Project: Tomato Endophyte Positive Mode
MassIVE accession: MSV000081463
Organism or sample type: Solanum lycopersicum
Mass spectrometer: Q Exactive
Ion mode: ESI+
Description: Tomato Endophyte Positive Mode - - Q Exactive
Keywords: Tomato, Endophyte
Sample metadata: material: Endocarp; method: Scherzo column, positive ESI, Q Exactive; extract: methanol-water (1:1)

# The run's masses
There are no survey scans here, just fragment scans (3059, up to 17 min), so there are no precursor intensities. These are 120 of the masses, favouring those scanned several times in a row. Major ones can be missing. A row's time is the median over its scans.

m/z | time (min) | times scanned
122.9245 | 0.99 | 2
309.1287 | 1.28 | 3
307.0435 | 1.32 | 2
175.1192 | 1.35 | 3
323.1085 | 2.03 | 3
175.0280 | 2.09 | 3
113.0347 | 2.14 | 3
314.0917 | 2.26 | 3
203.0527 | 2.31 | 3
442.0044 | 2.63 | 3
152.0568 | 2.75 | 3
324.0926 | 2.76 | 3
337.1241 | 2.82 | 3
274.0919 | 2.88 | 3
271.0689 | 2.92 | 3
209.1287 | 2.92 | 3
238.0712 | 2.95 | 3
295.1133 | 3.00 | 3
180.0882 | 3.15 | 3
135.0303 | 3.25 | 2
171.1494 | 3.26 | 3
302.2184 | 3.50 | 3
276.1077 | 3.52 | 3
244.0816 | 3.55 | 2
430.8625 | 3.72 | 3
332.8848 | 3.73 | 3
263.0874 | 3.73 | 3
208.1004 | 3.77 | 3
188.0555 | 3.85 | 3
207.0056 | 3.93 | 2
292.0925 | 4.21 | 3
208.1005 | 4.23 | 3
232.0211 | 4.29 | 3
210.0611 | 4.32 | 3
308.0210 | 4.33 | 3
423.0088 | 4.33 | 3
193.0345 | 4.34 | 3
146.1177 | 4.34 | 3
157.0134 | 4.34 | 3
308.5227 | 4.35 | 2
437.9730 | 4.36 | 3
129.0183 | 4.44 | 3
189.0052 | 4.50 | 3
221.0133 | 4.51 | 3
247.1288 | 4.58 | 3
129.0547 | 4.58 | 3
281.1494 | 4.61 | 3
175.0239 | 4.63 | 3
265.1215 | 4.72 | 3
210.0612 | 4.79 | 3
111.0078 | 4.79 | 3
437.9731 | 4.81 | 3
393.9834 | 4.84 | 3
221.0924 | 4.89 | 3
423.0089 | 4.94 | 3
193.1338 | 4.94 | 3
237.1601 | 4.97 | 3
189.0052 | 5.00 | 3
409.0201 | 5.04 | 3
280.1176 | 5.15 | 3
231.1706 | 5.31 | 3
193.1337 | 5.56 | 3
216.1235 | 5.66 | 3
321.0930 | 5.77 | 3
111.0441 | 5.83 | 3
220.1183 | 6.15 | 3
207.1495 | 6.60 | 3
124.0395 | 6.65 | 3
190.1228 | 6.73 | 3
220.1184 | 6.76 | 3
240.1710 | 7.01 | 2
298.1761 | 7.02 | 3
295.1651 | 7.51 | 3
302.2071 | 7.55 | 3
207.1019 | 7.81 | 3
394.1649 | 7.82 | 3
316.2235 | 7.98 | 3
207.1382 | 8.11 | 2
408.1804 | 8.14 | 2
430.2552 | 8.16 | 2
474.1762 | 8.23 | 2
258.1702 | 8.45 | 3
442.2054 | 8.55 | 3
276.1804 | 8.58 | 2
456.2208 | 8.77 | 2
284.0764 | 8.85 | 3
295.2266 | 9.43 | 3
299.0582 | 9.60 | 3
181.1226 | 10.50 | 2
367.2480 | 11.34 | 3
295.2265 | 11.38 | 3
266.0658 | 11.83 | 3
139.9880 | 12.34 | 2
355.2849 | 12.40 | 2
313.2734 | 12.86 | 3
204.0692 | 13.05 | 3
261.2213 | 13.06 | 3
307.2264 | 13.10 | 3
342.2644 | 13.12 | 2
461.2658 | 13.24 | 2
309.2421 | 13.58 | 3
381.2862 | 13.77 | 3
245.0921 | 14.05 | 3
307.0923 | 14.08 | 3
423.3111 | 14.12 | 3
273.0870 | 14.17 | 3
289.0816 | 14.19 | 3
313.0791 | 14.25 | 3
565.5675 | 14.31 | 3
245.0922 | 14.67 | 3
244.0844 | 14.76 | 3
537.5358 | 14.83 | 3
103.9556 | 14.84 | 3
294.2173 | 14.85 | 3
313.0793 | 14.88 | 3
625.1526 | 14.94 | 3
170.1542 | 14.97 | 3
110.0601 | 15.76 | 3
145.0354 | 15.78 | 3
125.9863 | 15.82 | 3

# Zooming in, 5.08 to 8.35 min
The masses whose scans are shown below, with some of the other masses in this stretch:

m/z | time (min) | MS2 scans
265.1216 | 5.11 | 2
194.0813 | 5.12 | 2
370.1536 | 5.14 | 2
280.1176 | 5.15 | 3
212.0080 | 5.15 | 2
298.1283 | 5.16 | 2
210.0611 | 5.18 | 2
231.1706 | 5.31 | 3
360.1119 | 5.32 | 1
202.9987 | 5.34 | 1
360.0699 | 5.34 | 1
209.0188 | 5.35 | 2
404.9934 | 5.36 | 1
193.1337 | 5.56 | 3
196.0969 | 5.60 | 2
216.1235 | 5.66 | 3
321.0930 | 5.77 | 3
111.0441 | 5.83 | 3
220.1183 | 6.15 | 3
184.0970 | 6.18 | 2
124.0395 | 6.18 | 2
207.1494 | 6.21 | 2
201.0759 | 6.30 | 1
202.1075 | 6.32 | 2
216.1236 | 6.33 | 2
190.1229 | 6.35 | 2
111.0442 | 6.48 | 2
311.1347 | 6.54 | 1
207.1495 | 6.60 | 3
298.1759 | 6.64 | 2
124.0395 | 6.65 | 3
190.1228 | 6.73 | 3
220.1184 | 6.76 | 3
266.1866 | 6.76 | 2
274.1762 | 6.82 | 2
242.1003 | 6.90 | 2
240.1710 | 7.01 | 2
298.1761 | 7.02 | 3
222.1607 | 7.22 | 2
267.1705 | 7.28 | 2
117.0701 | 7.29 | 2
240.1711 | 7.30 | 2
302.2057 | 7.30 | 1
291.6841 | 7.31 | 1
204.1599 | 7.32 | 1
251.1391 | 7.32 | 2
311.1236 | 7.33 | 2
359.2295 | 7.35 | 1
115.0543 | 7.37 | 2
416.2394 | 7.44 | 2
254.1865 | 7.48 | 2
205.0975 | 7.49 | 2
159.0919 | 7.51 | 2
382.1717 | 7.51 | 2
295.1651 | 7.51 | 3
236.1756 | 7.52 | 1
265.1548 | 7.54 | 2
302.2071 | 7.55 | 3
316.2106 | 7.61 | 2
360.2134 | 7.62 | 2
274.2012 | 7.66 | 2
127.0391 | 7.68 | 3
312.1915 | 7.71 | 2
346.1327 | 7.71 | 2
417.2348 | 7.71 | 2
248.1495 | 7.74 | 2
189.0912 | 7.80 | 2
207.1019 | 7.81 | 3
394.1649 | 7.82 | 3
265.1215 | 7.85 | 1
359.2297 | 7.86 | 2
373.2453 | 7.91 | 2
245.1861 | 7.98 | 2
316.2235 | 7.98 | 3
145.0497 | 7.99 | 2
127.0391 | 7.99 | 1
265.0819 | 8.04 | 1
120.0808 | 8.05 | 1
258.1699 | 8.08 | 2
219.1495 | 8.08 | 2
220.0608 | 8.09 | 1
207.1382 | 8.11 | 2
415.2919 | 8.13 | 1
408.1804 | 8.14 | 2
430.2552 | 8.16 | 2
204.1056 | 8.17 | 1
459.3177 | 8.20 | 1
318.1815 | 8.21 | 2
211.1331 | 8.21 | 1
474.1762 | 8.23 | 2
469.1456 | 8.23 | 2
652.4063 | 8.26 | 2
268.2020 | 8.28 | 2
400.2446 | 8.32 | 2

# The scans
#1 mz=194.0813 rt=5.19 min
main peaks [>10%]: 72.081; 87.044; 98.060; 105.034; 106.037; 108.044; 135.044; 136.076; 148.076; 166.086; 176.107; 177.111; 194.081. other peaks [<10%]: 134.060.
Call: Ion C10H12NO3+, likely [M+H]+ of C10H11NO3; structure open.
Structure candidates for C10H11NO3 [M+H]+, most likely first: Betamipron, O=C(O)CCNC(=O)c1ccccc1 (0.17); N-Benzoyl-DL-alanine, CC(NC(=O)c1ccccc1)C(=O)O (0.06); not listed (0.77)
Peak formulas, by exact mass: 194.081 precursor; 166.086 C9H12NO2+ (CO lost); 148.076 C9H10NO+ (CH2O2 lost); 136.076 C8H10NO+ (C2H2O2 lost); 135.044 C8H7O2+ (C2H5NO lost); 134.060 C8H8NO+ (C2H4O2 lost); 108.044 C6H6NO+ (C4H6O2 lost); 105.034 C7H5O+ (C3H7NO2 lost); 98.060 C5H8NO+ (C5H4O2 lost); 87.044 C4H7O2+

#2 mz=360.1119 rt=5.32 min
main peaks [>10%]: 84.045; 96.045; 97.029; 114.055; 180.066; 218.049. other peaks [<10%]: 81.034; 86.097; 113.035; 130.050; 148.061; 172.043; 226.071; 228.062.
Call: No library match. No formula scored well. Low-mass fragments fit 130.050 C5H8NO3+, 114.055 C5H8NO2+, 113.035 C4H5N2O2+, 97.029 C5H5O2+, 96.045 C5H6NO+, 86.097 C5H12N+, 84.045 C4H6NO+, 81.034 C5H5O+.

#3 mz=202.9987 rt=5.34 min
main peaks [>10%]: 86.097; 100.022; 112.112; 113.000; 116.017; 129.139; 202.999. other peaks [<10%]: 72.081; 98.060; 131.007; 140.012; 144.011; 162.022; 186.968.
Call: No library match. No formula scored well.

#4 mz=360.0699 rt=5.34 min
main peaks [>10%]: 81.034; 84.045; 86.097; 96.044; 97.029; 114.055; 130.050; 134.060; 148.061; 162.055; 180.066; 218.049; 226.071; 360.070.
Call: Ion C10H19NO11P+, likely [M+H]+ of C10H18NO11P; structure open.
Structure candidates for C10H18NO11P [M+H]+, most likely first: O=C(O)CCC(NCC(=O)C(O)C(O)COP(=O)(O)O)C(=O)O (in silico) (0.11); NC(CCC(=O)O)C(=O)C(=O)C(O)C(O)C(O)COP(=O)(O)O (0.03); not listed (0.86)
Peak formulas, by exact mass: 360.070 precursor; 180.066 C9H10NO3+; 162.055 C9H8NO2+; 148.061 C5H10NO4+; 134.060 C8H8NO+; 130.050 C5H8NO3+; 114.055 C5H8NO2+; 97.029 C5H5O2+; 96.044 C5H6NO+; 86.097 C5H12N+; 84.045 C4H6NO+; 81.034 C5H5O+

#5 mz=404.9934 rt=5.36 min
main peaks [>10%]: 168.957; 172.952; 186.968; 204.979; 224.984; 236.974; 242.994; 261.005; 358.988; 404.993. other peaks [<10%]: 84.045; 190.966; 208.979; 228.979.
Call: Reads as inorganic or metal-containing ion.

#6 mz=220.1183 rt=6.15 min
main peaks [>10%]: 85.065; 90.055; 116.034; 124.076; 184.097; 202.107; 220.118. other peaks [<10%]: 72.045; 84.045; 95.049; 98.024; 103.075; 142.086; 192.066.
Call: Putatively pantothenic acid (C9H17NO5, [M+H]+): C(O)(C(=O)NCCC(=O)O)C(C)(C)CO.
Peak formulas, by exact mass: 220.118 precursor; 202.107 C9H16NO4+ (H2O lost); 184.097 C9H14NO3+ (2 H2O lost); 142.086 C7H12NO2+ (C2H6O3 lost); 124.076 C7H10NO+; 116.034 C4H6NO3+; 103.075 C5H11O2+; 98.024 C4H4NO2+; 95.049 C6H7O+; 90.055 C3H8NO2+; 85.065 C5H9O+; 72.045 C3H6NO+

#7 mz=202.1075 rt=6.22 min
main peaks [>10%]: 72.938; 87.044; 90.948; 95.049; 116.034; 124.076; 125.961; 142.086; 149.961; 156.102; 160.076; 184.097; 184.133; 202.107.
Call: The ion is C9H16NO4+.
Structure candidates for C9H17NO5 [M+H-H2O]+, most likely first: pantothenic acid, CC(C)(CO)C(O)C(=O)NCCC(=O)O (0.11); not listed (0.89)
Peak formulas, by exact mass: 202.107 precursor; 184.097 C9H14NO3+ (H2O lost); 156.102 C8H14NO2+ (CH2O2 lost); 142.086 C7H12NO2+ (C2H4O2 lost); 124.076 C7H10NO+ (C2H6O3 lost); 116.034 C4H6NO3+ (C5H10O lost); 95.049 C6H7O+; 87.044 C4H7O2+

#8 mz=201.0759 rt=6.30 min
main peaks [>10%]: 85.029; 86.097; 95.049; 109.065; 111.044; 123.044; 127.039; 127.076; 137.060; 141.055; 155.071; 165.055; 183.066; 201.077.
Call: Formula C9H12O5 ([M+H]+), rings plus double bonds: 4. No structure assigned.
Peak formulas, by exact mass: 201.077 precursor; 183.066 C9H11O4+ (H2O lost); 165.055 C9H9O3+ (2 H2O lost); 155.071 C8H11O3+ (CH2O2 lost); 141.055 C7H9O3+ (C2H4O2 lost); 137.060 C8H9O2+ (CH2O2 + H2O lost); 127.076 C7H11O2+ (C2H2O3 lost); 127.039 C6H7O3+ (C3H6O2 lost); 123.044 C7H7O2+ (C2H6O3 lost); 111.044 C6H7O2+ (C3H6O3 lost); 109.065 C7H9O+ (C2H4O4 lost); 95.049 C6H7O+; 85.029 C4H5O2+

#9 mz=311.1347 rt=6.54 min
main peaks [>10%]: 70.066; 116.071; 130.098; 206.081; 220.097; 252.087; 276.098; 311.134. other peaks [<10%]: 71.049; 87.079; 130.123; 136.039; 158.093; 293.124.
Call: Ion C13H19N4O5+, likely [M+H]+ of C13H18N4O5; structure open. Likely class: Carboxylic acids and derivatives.
Peak formulas, by exact mass: 311.134 precursor; 293.124 C13H17N4O4+ (H2O lost); 276.098 C13H14N3O4+ (H2O + NH3 lost); 252.087 C12H14NO5+ (CH5N3 lost); 220.097 C12H14NO3+ (CH5N3O2 lost); 206.081 C11H12NO3+; 158.093 C6H12N3O2+; 136.039 C7H6NO2+; 130.123 C7H16NO+; 130.098 C5H12N3O+; 116.071 C5H10NO2+; 71.049 C4H7O+; 70.066 C4H8N+

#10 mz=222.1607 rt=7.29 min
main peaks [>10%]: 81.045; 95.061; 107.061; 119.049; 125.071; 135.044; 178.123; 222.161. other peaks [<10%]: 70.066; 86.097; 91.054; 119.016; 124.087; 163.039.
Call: Best ion formula, uncertain: C12H20N3O+. This ion alone may not settle the call.
Peak formulas, by exact mass: 222.161 precursor; 178.123 C11H16NO+ (CH4N2 lost); 125.071 C6H9N2O+ (C6H11N lost); 124.087 C6H10N3+ (C6H10O lost); 119.049 C8H7O+; 107.061 C6H7N2+; 95.061 C5H7N2+; 91.054 C7H7+; 86.097 C5H12N+; 81.045 C4H5N2+; 70.066 C4H8N+

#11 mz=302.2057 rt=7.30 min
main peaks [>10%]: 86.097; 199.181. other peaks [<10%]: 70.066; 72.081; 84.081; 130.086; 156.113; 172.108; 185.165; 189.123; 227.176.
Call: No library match. No formula scored well. Low-mass fragments fit 86.097 C5H12N+, 70.066 C4H8N+. Commonly read as 86.097 (leucine or isoleucine immonium), though other structures fit.

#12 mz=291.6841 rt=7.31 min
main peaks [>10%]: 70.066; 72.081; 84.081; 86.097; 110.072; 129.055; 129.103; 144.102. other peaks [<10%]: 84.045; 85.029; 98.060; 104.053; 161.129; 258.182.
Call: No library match. No formula scored well. Low-mass fragments fit 86.097 C5H12N+, 85.029 C4H5O2+, 84.081 C5H10N+, 84.045 C4H6NO+, 72.081 C4H10N+, 70.066 C4H8N+. Commonly read as 86.097 (leucine or isoleucine immonium), 84.081 (lysine or pipecolate immonium), 70.066 (proline immonium), though other structures fit.

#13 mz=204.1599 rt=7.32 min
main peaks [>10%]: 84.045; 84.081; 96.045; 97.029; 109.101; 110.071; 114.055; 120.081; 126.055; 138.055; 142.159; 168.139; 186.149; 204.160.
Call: Ion C10H22NO3+, likely [M+H]+ of C10H21NO3; structure open.
Structure candidates for C10H21NO3 [M+H]+, most likely first: NCCCCCCCC(O)CC(=O)O (in silico) (0.17); 3-(aminomethyl)-8-hydroxy-5-methyloctanoic acid, CC(CCCO)CC(CN)CC(=O)O (0.04); not listed (0.79)
Peak formulas, by exact mass: 204.160 precursor; 186.149 C10H20NO2+ (H2O lost); 168.139 C10H18NO+ (2 H2O lost); 142.159 C9H20N+ (CH2O3 lost); 120.081 C8H10N+; 109.101 C8H13+; 97.029 C5H5O2+; 96.045 C5H6NO+; 84.081 C5H10N+; 84.045 C4H6NO+

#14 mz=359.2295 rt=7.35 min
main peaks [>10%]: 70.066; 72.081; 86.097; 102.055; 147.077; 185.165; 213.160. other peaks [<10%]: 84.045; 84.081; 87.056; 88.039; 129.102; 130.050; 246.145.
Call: Tentatively Leu-Val-Gln, CC(C)CC(N)C(=O)NC(C(=O)NC(CCC(N)=O)C(=O)O)C(C)C or a related isomer (C16H30N4O5, [M+H]+).
Peak formulas, by exact mass: 246.145 C10H20N3O4+; 213.160 C11H21N2O2+; 185.165 C10H21N2O+; 147.077 C5H11N2O3+; 130.050 C5H8NO3+; 129.102 C6H13N2O+; 102.055 C4H8NO2+; 88.039 C3H6NO2+; 87.056 C3H7N2O+; 86.097 C5H12N+; 84.081 C5H10N+; 72.081 C4H10N+; 70.066 C4H8N+

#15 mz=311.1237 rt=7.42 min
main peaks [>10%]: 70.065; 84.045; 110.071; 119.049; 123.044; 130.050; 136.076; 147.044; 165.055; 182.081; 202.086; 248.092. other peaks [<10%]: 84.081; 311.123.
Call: Putatively Glutamyltyrosine (C14H18N2O6, [M+H]+): NC(CCC(=O)NC(Cc1ccc(O)cc1)C(=O)O)C(=O)O.
Peak formulas, by exact mass: 311.123 precursor; 248.092 C13H14NO4+ (CH5NO2 lost); 202.086 C12H12NO2+; 182.081 C9H12NO3+; 165.055 C9H9O3+; 147.044 C9H7O2+; 136.076 C8H10NO+ tyrosine immonium; 130.050 C5H8NO3+; 123.044 C7H7O2+; 119.049 C8H7O+; 84.045 C4H6NO+

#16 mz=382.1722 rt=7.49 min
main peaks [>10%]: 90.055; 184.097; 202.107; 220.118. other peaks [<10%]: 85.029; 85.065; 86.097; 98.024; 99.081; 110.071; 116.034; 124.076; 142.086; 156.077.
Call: Tentatively CC(C)(COC1OC(CO)C(O)C(O)C1O)C(O)C(=O)NCCC(=O)O or a related isomer (C15H27NO10, [M+H]+).
Structure candidates for C15H27NO10 [M+H]+, most likely first: CC(C)(COC1OC(CO)C(O)C(O)C1O)C(O)C(=O)NCCC(=O)O (0.23); not listed (0.77)
Peak formulas, by exact mass: 220.118 C9H18NO5+; 202.107 C9H16NO4+; 184.097 C9H14NO3+; 142.086 C7H12NO2+; 124.076 C7H10NO+; 116.034 C4H6NO3+; 99.081 C6H11O+; 98.024 C4H4NO2+; 90.055 C3H8NO2+; 85.065 C5H9O+; 85.029 C4H5O2+

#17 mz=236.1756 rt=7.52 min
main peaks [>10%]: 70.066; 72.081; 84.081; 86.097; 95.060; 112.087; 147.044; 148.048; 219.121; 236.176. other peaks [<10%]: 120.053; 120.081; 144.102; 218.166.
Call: Ion C13H22N3O+, likely [M+H]+ of C13H21N3O; structure open.
Peak formulas, by exact mass: 236.176 precursor; 218.166 C13H20N3+ (H2O lost); 120.081 C8H10N+; 112.087 C5H10N3+; 95.060 C5H7N2+; 86.097 C5H12N+; 84.081 C5H10N+; 72.081 C4H10N+; 70.066 C4H8N+

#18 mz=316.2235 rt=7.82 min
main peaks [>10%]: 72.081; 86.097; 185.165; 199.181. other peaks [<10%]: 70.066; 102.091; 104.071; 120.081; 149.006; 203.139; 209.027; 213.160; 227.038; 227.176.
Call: Level 3: related to the [M+H]+ ion of H-Leu-Ile-OH, CCC(C)C(NC(=O)C(N)CC(C)C)C(=O)O, with +C3H5NO (+71.0371 Da). Likely C15H29N3O4, observed as [M+H]+. The formula is firmer than the structure.
Peak formulas, by exact mass: 203.139 C9H19N2O3+; 199.181 C11H23N2O+; 185.165 C10H21N2O+; 120.081 C8H10N+; 86.097 C5H12N+; 72.081 C4H10N+; 70.066 C4H8N+

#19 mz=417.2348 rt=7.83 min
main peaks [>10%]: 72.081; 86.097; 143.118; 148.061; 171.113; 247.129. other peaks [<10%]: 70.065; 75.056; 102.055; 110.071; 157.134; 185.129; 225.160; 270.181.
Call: Ion C18H33N4O7+, likely [M+H]+ of C18H32N4O7; structure open.
Structure candidates for C18H32N4O7 [M+H]+, most likely first: CC(C)CC(NC(=O)CN)C(=O)NC(C(=O)NC(CCC(=O)O)C(=O)O)C(C)C (in silico) (0.10); CCC(C)C(NC(=O)CN)C(=O)NC(C(=O)NC(CCC(=O)O)C(=O)O)C(C)C (in silico) (0.03); not listed (0.87)
Peak formulas, by exact mass: 270.181 C13H24N3O3+; 247.129 C10H19N2O5+; 225.160 C12H21N2O2+; 185.129 C9H17N2O2+; 171.113 C8H15N2O2+; 157.134 C8H17N2O+; 148.061 C5H10NO4+; 143.118 C7H15N2O+; 102.055 C4H8NO2+; 86.097 C5H12N+; 75.056 C2H7N2O+; 72.081 C4H10N+; 70.065 C4H8N+

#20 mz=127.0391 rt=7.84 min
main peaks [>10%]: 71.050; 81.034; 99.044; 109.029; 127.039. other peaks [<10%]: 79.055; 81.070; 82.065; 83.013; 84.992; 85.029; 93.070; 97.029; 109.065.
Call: The ion is C6H7O3+. Possibly formed in the source.
Peak formulas, by exact mass: 127.039 precursor; 109.029 C6H5O2+ (H2O lost); 99.044 C5H7O2+ (CO lost); 97.029 C5H5O2+ (CH2O lost); 85.029 C4H5O2+ (C2H2O lost); 84.992 C3HO3+ (C3H6 lost); 81.034 C5H5O+ (CH2O2 lost); 71.050 C4H7O+ (C2O2 lost)

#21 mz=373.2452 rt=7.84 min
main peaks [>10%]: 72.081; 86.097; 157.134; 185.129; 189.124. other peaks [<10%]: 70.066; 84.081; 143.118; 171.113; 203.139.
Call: Ion C17H33N4O5+, likely [M+H]+ of C17H32N4O5; structure open.
Structure candidates for C17H32N4O5 [M+H]+, most likely first: CCC(C)C(NC(=O)C(C)NC(=O)C(N)C(C)C)C(=O)NC(C)C(=O)O (0.10); CCC(C)C(NC(=O)C(NC(=O)C(C)N)C(C)C)C(=O)NC(C)C(=O)O (0.06); CCC(C)C(NC(=O)CN)C(=O)NC(CC(C)C)C(=O)NC(C)C(=O)O (0.05); not listed (0.79)
Peak formulas, by exact mass: 203.139 C9H19N2O3+; 189.124 C8H17N2O3+; 185.129 C9H17N2O2+; 157.134 C8H17N2O+; 143.118 C7H15N2O+; 86.097 C5H12N+; 72.081 C4H10N+

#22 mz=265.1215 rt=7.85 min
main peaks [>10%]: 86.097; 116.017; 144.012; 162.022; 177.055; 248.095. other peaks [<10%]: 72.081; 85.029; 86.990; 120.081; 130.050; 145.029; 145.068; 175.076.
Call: Precursor ion composition C10H21N2O4S+; no structure assigned.
Peak formulas, by exact mass: 248.095 C10H18NO4S+ (NH3 lost); 162.022 C5H8NO3S+; 145.068 C7H13OS+; 145.029 C9H5O2+; 144.012 C5H6NO2S+; 120.081 C8H10N+; 116.017 C4H6NOS+; 86.990 C3H3OS+; 86.097 C5H12N+; 85.029 C4H5O2+; 72.081 C4H10N+

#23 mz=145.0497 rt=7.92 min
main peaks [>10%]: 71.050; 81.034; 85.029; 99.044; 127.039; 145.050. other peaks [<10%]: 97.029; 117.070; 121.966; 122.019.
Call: The ion is C6H9O4+. Possibly formed in the source.
Peak formulas, by exact mass: 145.050 precursor; 127.039 C6H7O3+ (H2O lost); 99.044 C5H7O2+ (CH2O2 lost); 85.029 C4H5O2+ (C2H4O2 lost); 81.034 C5H5O+ (CH2O2 + H2O lost); 71.050 C4H7O+ (C2H2O3 lost)

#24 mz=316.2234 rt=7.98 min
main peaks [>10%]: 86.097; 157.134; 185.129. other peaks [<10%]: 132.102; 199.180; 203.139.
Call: Ion C15H30N3O4+, likely [M+H]+ of C15H29N3O4; structure open.
Structure candidates for C15H29N3O4 [M+H]+, most likely first: Ala-Ile-Ile, CCC(C)C(NC(=O)C(NC(=O)C(C)N)C(C)CC)C(=O)O (0.08); Ala-Ile-Leu, CCC(C)C(NC(=O)C(C)N)C(=O)NC(CC(C)C)C(=O)O (0.06); Ala-Leu-Ile, CCC(C)C(NC(=O)C(CC(C)C)NC(=O)C(C)N)C(=O)O (0.05); Ala-Leu-Leu, CC(C)CC(NC(=O)C(CC(C)C)NC(=O)C(C)N)C(=O)O (0.03); not listed (0.78)
Peak formulas, by exact mass: 203.139 C9H19N2O3+; 185.129 C9H17N2O2+; 157.134 C8H17N2O+; 132.102 C6H14NO2+; 86.097 C5H12N+

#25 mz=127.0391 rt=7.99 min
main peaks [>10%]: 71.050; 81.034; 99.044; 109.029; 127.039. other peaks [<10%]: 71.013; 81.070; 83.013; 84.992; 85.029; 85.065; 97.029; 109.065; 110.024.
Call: The ion is C6H7O3+.
Peak formulas, by exact mass: 127.039 precursor; 109.029 C6H5O2+ (H2O lost); 99.044 C5H7O2+ (CO lost); 97.029 C5H5O2+ (CH2O lost); 85.029 C4H5O2+ (C2H2O lost); 84.992 C3HO3+ (C3H6 lost); 81.034 C5H5O+ (CH2O2 lost); 71.050 C4H7O+ (C2O2 lost)

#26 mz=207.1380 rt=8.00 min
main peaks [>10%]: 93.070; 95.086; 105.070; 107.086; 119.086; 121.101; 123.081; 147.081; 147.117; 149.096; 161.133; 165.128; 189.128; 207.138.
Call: The ion is C13H19O2+.
Structure candidates for C13H18O2 [M+H]+, most likely first: 4-Oxo-b-ionone, CC(=O)C=CC1=C(C)C(=O)CCC1(C)C (0.08); 3,5,5-trimethyl-4-[(E)-3-oxobut-1-enyl]cyclohex-2-en-1-one, CC(=O)C=CC1C(C)=CC(=O)CC1(C)C (0.05); not listed (0.87)
Peak formulas, by exact mass: 207.138 precursor; 189.128 C13H17O+ (H2O lost); 165.128 C11H17O+ (C2H2O lost); 161.133 C12H17+ (CH2O2 lost); 149.096 C10H13O+ (C3H6O lost); 147.117 C11H15+ (C2H4O2 lost); 147.081 C10H11O+ (C3H8O lost); 123.081 C8H11O+ (C5H8O lost); 121.101 C9H13+ (C4H6O2 lost); 119.086 C9H11+ (C4H8O2 lost); 107.086 C8H11+; 105.070 C8H9+; 95.086 C7H11+; 93.070 C7H9+

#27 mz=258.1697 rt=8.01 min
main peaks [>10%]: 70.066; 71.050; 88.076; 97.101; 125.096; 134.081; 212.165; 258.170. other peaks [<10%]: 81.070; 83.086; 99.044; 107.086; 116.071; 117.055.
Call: The ion is C13H24NO4+.
Peak formulas, by exact mass: 258.170 precursor; 212.165 C12H22NO2+ (CH2O2 lost); 134.081 C5H12NO3+; 125.096 C8H13O+; 117.055 C5H9O3+; 116.071 C5H10NO2+; 107.086 C8H11+; 97.101 C7H13+; 88.076 C4H10NO+; 83.086 C6H11+; 71.050 C4H7O+; 70.066 C4H8N+

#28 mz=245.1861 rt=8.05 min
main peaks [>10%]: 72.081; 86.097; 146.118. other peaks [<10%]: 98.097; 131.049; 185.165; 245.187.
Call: Ion C12H25N2O3+, likely [M+H]+ of C12H24N2O3; structure open. Likely class: Carboxylic acids and derivatives.
Peak formulas, by exact mass: 245.187 precursor; 146.118 C7H16NO2+ (C5H9NO lost); 131.049 C9H7O+; 86.097 C5H12N+; 72.081 C4H10N+

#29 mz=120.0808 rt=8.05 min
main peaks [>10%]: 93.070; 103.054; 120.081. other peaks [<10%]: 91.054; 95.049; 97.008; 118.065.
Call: The ion is C8H10N+. Possibly formed in the source.
Peak formulas, by exact mass: 120.081 precursor; 103.054 C8H7+ (NH3 lost); 93.070 C7H9+ (HCN lost); 91.054 C7H7+ (CH3N lost)

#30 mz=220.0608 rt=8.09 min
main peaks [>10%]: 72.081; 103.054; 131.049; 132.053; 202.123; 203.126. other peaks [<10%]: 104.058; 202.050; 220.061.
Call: Best ion formula, uncertain: C11H10NO4+.
Peak formulas, by exact mass: 220.061 precursor; 131.049 C9H7O+ (C2H3NO3 lost); 103.054 C8H7+

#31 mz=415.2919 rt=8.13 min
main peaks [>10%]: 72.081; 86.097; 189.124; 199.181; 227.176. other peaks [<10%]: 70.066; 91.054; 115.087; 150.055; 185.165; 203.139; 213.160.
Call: Ion C20H39N4O5+, likely [M+H]+ of C20H38N4O5; structure open.
Peak formulas, by exact mass: 227.176 C12H23N2O2+; 213.160 C11H21N2O2+; 203.139 C9H19N2O3+; 199.181 C11H23N2O+; 189.124 C8H17N2O3+; 185.165 C10H21N2O+; 86.097 C5H12N+; 72.081 C4H10N+

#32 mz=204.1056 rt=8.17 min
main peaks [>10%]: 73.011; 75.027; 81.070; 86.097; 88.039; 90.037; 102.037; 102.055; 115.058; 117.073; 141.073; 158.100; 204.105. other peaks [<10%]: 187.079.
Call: Ion C9H18NO2S+, likely [M+H]+ of C9H17NO2S; structure open. Likely class: Carboxylic acids and derivatives.
Structure candidates for C9H17NO2S [M+H]+, most likely first: 2-(2-methylpropyl)-1,3-thiazinane-4-carboxylic acid, CC(C)CC1NC(C(=O)O)CCS1 (0.38); 2-butan-2-yl-1,3-thiazinane-4-carboxylic acid, CCC(C)C1NC(C(=O)O)CCS1 (0.16); not listed (0.46)
Peak formulas, by exact mass: 204.105 precursor; 187.079 C9H15O2S+ (NH3 lost); 158.100 C8H16NS+ (CH2O2 lost); 141.073 C8H13S+ (CH5NO2 lost); 117.073 C6H13S+ (C3H5NO2 lost); 115.058 C6H11S+ (C3H7NO2 lost); 102.055 C4H8NO2+; 102.037 C4H8NS+; 90.037 C3H8NS+; 88.039 C3H6NO2+; 86.097 C5H12N+; 81.070 C6H9+; 75.027 C3H7S+; 73.011 C3H5S+

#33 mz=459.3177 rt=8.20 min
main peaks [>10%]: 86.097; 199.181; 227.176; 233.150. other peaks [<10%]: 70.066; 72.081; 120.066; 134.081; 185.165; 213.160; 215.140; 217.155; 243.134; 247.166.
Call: The ion is C22H43N4O6+.
Peak formulas, by exact mass: 233.150 C10H21N2O4+; 227.176 C12H23N2O2+; 215.140 C10H19N2O3+; 213.160 C11H21N2O2+; 199.181 C11H23N2O+; 185.165 C10H21N2O+; 134.081 C5H12NO3+; 120.066 C4H10NO3+; 86.097 C5H12N+; 72.081 C4H10N+

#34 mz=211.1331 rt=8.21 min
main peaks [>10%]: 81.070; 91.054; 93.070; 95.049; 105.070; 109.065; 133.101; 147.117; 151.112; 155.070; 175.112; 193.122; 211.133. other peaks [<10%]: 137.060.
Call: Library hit: Jasmonic acid; C12H18O3; [M+H]+; CCC=CCC1C(=O)CCC1CC(=O)O.
Peak formulas, by exact mass: 211.133 precursor; 193.122 C12H17O2+ (H2O lost); 175.112 C12H15O+ (2 H2O lost); 155.070 C8H11O3+ (C4H8 lost); 151.112 C10H15O+ (C2H4O2 lost); 147.117 C11H15+ (CH2O2 + H2O lost); 137.060 C8H9O2+ (C4H10O lost); 133.101 C10H13+ (C2H6O3 lost); 109.065 C7H9O+; 105.070 C8H9+; 95.049 C6H7O+; 93.070 C7H9+; 91.054 C7H7+; 81.070 C6H9+

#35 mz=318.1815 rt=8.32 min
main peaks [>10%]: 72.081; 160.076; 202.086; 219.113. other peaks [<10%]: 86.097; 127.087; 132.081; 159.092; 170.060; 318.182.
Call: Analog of Val-trp (CC(C)C(N)C(=O)NC(Cc1c[nH]c2ccccc12)C(=O)O); mass difference +14.0157, +CH2. That gives C17H23N3O3 ([M+H]+). Suggests one more CH2 (methylated form or homolog). Treat the relationship as a lead only.
Peak formulas, by exact mass: 318.182 precursor; 219.113 C12H15N2O2+ (C5H9NO lost); 202.086 C12H12NO2+; 170.060 C11H8NO+; 160.076 C10H10NO+; 159.092 C10H11N2+; 132.081 C9H10N+; 127.087 C6H11N2O+; 86.097 C5H12N+; 72.081 C4H10N+

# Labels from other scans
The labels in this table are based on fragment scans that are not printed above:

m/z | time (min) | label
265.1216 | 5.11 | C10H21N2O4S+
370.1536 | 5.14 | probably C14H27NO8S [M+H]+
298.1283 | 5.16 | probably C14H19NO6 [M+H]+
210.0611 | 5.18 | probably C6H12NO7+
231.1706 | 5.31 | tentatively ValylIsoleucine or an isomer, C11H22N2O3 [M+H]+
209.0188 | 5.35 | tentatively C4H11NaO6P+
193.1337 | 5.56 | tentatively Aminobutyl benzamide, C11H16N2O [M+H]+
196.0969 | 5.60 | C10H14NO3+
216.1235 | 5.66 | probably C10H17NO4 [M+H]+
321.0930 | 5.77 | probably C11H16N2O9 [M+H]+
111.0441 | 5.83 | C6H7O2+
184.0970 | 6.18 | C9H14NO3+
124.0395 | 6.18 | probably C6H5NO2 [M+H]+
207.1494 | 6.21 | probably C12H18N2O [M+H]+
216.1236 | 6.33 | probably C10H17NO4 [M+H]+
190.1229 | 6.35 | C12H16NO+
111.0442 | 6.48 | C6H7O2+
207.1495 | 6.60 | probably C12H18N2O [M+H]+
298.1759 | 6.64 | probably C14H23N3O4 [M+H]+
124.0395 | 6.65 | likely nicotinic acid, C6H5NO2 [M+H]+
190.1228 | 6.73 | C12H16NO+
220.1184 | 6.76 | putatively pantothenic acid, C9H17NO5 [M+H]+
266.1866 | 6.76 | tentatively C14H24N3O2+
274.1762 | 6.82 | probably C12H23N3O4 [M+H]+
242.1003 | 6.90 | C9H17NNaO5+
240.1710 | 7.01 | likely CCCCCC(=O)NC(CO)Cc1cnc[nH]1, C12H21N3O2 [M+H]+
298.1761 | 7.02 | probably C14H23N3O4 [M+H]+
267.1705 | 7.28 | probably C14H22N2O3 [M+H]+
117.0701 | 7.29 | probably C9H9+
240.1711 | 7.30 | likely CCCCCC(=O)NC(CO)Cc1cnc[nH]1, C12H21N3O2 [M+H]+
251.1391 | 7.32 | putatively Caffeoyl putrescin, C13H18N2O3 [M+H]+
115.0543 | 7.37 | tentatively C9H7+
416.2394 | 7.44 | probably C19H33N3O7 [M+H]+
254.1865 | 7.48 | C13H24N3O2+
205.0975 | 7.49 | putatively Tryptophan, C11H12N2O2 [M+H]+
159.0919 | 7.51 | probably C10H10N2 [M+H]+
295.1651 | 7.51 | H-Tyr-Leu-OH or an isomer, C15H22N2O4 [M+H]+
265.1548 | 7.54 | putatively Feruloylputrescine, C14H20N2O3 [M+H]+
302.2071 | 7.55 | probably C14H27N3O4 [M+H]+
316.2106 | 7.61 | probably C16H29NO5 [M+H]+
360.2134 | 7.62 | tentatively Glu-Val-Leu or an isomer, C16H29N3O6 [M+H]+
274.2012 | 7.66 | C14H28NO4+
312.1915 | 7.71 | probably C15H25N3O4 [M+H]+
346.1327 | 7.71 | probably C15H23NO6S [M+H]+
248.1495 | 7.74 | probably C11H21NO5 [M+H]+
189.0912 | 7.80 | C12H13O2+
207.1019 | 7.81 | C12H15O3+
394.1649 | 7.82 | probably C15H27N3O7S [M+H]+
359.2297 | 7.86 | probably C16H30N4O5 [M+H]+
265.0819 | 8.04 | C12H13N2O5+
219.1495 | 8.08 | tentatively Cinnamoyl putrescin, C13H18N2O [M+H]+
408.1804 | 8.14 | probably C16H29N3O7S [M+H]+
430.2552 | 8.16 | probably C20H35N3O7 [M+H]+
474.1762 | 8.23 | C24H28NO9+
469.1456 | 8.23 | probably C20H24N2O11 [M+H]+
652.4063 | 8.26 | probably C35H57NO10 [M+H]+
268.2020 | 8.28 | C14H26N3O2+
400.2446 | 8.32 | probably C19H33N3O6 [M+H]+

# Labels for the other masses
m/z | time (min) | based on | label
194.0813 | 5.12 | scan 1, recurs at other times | probably C10H11NO3 [M+H]+ (perhaps background, or a peak's tail)
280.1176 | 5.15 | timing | probably [M+H-H2O]+ of the molecule that gives 298.1283 (C14H19NO6)
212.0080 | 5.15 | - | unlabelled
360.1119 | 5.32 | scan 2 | unlabelled
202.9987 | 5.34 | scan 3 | unlabelled
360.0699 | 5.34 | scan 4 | probably C10H18NO11P [M+H]+
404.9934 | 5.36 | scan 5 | probably an inorganic or metal-containing ion
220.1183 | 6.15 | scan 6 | putatively pantothenic acid, C9H17NO5 [M+H]+
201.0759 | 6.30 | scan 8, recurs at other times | probably C9H12O5 [M+H]+ (perhaps background, or a peak's tail)
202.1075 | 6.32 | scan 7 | C9H16NO4+
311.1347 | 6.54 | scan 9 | probably C13H18N4O5 [M+H]+
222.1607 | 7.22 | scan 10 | tentatively C12H20N3O+
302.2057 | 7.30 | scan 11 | unlabelled
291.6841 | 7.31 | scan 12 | unlabelled
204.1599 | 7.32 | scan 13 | probably C10H21NO3 [M+H]+
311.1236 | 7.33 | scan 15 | putatively Glutamyltyrosine, C14H18N2O6 [M+H]+
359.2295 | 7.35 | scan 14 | tentatively Leu-Val-Gln or an isomer, C16H30N4O5 [M+H]+
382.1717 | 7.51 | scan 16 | tentatively CC(C)(COC1OC(CO)C(O)C(O)C1O)C(O)C(=O)NCCC(=O)O or an isomer, C15H27NO10 [M+H]+
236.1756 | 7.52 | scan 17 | probably C13H21N3O [M+H]+
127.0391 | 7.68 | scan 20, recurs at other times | C6H7O3+ (perhaps background, or a peak's tail)
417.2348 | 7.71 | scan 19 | probably C18H32N4O7 [M+H]+
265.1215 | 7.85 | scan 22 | C10H21N2O4S+
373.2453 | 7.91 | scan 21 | probably C17H32N4O5 [M+H]+
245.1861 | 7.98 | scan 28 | probably C12H24N2O3 [M+H]+
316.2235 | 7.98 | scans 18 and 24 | probably C15H29N3O4 [M+H]+
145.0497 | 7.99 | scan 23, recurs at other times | C6H9O4+ (perhaps background, or a peak's tail)
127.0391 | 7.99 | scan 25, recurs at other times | C6H7O3+ (perhaps background, or a peak's tail)
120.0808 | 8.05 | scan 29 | C8H10N+
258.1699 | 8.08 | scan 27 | C13H24NO4+
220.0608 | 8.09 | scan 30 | tentatively C11H10NO4+
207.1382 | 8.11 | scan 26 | C13H19O2+
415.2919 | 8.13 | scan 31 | probably C20H38N4O5 [M+H]+
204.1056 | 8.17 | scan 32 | probably C9H17NO2S [M+H]+
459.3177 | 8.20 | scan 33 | C22H43N4O6+
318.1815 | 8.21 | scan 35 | probably C17H23N3O3 [M+H]+
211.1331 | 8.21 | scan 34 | putatively Jasmonic acid, C12H18O3 [M+H]+

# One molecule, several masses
- At 5.16 min, 2 masses probably come from one molecule, C14H19NO6: 298.1283 [M+H]+ and 280.1176 [M+H-H2O]+.